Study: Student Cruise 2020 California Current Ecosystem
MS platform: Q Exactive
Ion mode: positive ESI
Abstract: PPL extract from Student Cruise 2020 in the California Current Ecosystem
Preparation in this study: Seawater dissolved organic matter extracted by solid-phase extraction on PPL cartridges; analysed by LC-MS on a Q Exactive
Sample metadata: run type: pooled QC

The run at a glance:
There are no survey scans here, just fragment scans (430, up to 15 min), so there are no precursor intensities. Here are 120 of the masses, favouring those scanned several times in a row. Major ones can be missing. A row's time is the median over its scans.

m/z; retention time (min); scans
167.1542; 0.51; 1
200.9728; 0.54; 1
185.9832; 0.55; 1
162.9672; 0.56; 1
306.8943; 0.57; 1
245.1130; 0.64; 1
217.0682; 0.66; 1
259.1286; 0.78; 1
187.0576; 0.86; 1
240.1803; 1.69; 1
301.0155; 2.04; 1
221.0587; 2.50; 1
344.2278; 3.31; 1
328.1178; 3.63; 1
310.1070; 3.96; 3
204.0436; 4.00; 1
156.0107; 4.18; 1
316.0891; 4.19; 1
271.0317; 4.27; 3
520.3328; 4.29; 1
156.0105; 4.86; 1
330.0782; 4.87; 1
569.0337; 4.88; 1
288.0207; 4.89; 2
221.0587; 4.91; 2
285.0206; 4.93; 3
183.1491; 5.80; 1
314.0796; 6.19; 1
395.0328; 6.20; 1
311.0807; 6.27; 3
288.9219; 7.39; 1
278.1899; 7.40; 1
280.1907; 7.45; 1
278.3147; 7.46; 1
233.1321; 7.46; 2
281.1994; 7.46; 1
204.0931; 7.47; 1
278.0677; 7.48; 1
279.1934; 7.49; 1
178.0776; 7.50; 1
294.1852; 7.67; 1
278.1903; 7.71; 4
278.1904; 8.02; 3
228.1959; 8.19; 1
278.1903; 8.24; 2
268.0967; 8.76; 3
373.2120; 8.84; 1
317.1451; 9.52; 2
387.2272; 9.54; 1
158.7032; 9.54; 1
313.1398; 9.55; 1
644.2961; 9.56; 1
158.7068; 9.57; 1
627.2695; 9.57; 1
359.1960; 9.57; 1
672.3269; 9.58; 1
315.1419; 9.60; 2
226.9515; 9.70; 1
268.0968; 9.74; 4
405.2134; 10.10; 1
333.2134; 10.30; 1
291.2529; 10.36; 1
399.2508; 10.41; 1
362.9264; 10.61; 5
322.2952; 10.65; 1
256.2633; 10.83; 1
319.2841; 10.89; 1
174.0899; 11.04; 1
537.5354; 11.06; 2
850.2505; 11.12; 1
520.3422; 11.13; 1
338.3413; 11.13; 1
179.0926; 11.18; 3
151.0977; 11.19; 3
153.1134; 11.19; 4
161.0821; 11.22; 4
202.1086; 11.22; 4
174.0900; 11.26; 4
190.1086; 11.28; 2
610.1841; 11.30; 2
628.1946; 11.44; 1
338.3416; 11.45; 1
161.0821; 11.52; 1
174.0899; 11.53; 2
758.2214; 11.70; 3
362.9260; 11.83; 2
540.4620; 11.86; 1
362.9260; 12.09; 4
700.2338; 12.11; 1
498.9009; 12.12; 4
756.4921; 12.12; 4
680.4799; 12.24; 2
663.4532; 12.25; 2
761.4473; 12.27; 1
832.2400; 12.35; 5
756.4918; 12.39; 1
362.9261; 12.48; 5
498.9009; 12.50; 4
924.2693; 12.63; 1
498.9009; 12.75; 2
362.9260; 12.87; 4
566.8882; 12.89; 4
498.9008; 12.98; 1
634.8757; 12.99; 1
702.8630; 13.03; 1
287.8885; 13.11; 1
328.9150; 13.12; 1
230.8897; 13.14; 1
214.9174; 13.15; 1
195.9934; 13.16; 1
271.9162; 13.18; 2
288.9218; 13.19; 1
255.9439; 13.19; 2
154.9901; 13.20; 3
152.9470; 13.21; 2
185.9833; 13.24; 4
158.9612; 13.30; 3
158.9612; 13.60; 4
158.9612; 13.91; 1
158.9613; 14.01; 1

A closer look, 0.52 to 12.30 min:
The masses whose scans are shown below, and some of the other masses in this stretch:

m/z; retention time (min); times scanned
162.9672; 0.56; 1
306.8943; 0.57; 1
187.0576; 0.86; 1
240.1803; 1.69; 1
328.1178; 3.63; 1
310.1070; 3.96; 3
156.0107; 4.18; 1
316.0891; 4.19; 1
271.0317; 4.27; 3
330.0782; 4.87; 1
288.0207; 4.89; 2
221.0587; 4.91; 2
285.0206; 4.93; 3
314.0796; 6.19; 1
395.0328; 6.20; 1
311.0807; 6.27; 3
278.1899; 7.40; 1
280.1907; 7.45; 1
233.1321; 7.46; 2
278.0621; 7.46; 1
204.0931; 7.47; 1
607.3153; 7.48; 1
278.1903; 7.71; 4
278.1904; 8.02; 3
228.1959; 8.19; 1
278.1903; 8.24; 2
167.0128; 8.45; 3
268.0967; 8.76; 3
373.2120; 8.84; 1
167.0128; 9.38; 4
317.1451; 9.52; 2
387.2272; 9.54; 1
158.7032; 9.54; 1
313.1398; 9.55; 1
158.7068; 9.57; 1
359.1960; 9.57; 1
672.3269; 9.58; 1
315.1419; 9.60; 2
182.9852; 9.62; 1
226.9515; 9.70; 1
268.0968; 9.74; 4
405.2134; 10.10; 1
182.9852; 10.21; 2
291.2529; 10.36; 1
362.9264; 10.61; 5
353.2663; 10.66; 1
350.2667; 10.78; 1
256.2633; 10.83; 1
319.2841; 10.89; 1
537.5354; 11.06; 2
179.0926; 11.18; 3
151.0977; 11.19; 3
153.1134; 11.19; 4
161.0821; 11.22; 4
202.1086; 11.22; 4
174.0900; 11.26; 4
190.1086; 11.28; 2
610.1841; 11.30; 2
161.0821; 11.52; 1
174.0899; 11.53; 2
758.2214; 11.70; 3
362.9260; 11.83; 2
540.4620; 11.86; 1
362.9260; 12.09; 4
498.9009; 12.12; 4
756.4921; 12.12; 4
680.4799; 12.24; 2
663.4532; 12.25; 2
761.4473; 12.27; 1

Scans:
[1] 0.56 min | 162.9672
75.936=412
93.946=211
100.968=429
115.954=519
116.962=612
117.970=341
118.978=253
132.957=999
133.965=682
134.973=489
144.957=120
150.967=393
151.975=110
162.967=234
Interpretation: Likely inorganic or metal-containing ion. (p = 0.80)

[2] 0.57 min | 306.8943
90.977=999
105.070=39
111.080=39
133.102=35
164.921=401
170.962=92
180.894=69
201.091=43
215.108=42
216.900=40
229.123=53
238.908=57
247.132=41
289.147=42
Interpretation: Likely inorganic or metal-containing ion. (p = 0.80)

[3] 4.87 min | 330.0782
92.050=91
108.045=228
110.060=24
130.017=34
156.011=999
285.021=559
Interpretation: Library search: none. Formula: undetermined. Precursor loses C2H7N to 285.021.

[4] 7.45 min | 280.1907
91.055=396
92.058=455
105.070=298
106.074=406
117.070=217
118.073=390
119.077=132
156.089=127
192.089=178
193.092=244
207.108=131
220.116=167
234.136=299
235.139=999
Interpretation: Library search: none. Formula: undetermined.

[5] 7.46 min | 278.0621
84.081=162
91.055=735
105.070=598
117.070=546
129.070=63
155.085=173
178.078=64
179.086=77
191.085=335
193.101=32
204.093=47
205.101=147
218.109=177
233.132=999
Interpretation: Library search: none. Formula: undetermined.

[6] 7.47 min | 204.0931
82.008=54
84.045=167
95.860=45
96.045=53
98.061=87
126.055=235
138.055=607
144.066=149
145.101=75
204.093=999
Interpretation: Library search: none. Formula: undetermined.

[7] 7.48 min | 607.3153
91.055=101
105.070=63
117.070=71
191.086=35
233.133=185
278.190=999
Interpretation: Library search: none. Formula: undetermined.

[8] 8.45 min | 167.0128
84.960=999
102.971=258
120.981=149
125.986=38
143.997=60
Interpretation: Likely inorganic or metal-containing ion. (p = 0.80)

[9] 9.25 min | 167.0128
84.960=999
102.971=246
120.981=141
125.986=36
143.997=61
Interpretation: Likely inorganic or metal-containing ion. (p = 0.80)

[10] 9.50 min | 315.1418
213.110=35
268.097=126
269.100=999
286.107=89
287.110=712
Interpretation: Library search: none. Ranked ion formulas (unconfirmed): C13H24NaO7+ 0.12. Precursor loses C2H6O to 269.100.

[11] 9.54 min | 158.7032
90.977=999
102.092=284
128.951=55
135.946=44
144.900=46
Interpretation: Likely inorganic or metal-containing ion. (p = 0.65)

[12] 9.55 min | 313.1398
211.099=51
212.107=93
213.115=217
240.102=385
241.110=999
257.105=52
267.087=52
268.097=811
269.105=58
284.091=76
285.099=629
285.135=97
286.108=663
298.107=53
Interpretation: Likely metal adduct ion. (p = 0.54)

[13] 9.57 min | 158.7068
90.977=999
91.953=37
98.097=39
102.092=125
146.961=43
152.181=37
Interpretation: Likely inorganic or metal-containing ion. (p = 0.80)

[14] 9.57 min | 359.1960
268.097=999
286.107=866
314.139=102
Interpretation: Best ion formula, uncertain: C20H27N2O4+. Much of the strong signal is not assigned to this ion.

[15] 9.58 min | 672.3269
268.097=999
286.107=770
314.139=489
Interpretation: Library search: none. Ranked ion formulas (unconfirmed): C29H56NO12P2+ 0.26.

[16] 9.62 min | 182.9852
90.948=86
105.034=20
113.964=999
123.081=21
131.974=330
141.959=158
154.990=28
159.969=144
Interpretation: Likely inorganic or metal-containing ion. (p = 0.80)

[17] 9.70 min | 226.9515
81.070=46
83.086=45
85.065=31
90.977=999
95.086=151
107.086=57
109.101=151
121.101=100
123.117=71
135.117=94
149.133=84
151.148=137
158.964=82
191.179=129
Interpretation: Likely salt cluster ion. (p = 0.94)

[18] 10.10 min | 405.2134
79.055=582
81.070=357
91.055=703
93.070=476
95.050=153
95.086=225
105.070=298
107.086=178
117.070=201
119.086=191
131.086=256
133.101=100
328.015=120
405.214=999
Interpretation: Best ion formula, uncertain: C20H29N4O5+. This spectrum alone may not be enough to confirm it. (p = 0.63)

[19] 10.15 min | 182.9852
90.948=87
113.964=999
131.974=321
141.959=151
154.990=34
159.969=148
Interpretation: Likely inorganic or metal-containing ion. (p = 0.80)

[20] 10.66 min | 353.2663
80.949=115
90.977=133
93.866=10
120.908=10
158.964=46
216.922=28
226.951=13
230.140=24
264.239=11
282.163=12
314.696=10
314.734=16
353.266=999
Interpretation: Composition C19H38NaO4+; not identified further. Another ion of the same compound would help confirm this.

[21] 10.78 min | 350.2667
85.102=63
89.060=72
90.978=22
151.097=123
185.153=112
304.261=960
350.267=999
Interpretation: Best ion formula, uncertain: C19H37NNaO3+. Another ion of the same compound would help confirm this. (p = 0.90)

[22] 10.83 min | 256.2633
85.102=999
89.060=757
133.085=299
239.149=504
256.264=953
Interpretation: Composition C16H34NO+; not identified further. A better scan would help confirm this.

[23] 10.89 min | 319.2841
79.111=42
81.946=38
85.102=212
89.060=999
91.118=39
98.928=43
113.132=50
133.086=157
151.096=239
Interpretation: Likely Triethylene Glycol Monododecyl Ether, CCCCCCCCCCCCOCCOCCOCCO or a close isomer (C18H38O4, [M+H]+). (p = 0.79) Likely class: Organooxygen compounds.

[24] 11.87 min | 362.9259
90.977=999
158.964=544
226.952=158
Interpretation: Likely salt cluster ion. (p = 0.94)

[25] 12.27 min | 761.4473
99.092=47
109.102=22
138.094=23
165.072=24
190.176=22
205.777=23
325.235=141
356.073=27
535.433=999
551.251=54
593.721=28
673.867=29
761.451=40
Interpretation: Probably SQDG 28:0, C37H70O12S, as [M+Na]+. (p = 0.72)

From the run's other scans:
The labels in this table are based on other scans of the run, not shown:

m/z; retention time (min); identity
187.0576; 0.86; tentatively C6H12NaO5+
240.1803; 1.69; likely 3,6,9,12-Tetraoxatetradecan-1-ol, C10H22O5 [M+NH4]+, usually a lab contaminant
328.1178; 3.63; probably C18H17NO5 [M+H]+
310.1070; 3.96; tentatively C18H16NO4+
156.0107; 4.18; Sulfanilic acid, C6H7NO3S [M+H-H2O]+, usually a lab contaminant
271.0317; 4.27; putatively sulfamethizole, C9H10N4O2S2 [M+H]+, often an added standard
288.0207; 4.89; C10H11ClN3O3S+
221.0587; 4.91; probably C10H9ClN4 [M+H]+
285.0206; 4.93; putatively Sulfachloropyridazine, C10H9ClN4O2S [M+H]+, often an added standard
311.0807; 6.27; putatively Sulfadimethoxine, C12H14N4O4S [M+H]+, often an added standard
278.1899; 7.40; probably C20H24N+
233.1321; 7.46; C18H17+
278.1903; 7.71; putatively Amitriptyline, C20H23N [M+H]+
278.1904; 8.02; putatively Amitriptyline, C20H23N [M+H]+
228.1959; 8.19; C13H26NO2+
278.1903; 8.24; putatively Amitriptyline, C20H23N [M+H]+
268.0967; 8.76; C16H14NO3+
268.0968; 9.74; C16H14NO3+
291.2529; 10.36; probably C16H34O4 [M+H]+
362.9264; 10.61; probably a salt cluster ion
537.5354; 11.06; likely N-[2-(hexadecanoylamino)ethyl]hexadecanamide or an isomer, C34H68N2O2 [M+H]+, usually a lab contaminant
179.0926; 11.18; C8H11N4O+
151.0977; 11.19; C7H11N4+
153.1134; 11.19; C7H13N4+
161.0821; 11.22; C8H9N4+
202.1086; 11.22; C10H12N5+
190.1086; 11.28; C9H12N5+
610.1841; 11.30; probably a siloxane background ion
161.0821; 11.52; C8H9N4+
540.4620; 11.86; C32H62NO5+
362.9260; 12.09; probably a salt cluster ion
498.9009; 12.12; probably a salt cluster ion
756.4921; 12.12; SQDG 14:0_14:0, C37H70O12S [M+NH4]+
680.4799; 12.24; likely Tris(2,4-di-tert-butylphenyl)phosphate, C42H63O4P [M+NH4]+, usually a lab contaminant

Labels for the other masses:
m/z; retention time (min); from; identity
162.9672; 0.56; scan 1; probably an inorganic or metal-containing ion
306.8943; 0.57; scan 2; probably an inorganic or metal-containing ion
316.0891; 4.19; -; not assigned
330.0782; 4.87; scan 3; not assigned
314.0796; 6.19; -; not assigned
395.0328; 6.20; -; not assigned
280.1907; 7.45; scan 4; not assigned
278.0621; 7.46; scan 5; not assigned
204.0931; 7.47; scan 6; not assigned
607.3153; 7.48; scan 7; not assigned
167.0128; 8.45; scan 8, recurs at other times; probably an inorganic or metal-containing ion (perhaps background, or a peak's tail)
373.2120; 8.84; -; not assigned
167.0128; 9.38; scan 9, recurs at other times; probably an inorganic or metal-containing ion (perhaps background, or a peak's tail)
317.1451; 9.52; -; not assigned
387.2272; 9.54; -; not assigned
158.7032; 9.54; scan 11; probably an inorganic or metal-containing ion
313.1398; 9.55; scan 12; probably a metal adduct ion
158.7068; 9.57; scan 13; probably an inorganic or metal-containing ion
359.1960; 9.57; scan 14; tentatively C20H27N2O4+ (the spectrum may be mixed)
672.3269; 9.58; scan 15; not assigned
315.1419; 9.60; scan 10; not assigned
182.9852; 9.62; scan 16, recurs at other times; probably an inorganic or metal-containing ion (perhaps background, or a peak's tail)
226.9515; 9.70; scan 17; probably a salt cluster ion
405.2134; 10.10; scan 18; tentatively C20H29N4O5+
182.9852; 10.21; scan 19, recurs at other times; probably an inorganic or metal-containing ion (perhaps background, or a peak's tail)
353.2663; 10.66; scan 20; probably C19H38NaO4+
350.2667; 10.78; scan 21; tentatively C19H37NNaO3+
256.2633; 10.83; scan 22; probably C16H34NO+
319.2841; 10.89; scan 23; likely Triethylene Glycol Monododecyl Ether or an isomer, C18H38O4 [M+H]+, usually a lab contaminant
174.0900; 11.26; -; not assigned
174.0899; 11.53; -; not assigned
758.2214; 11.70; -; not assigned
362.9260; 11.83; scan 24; probably a salt cluster ion
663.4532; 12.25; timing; probably [M+H]+ of the molecule that gives 680.4799 (likely Tris(2,4-di-tert-butylphenyl)phosphate), usually a lab contaminant
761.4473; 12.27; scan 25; likely SQDG 28:0, C37H70O12S [M+Na]+

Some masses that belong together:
- At 12.24 min, 2 masses probably come from one molecule, likely Tris(2,4-di-tert-butylphenyl)phosphate (C42H63O4P), usually a lab contaminant: 680.4799 [M+NH4]+ and 663.4532 [M+H]+.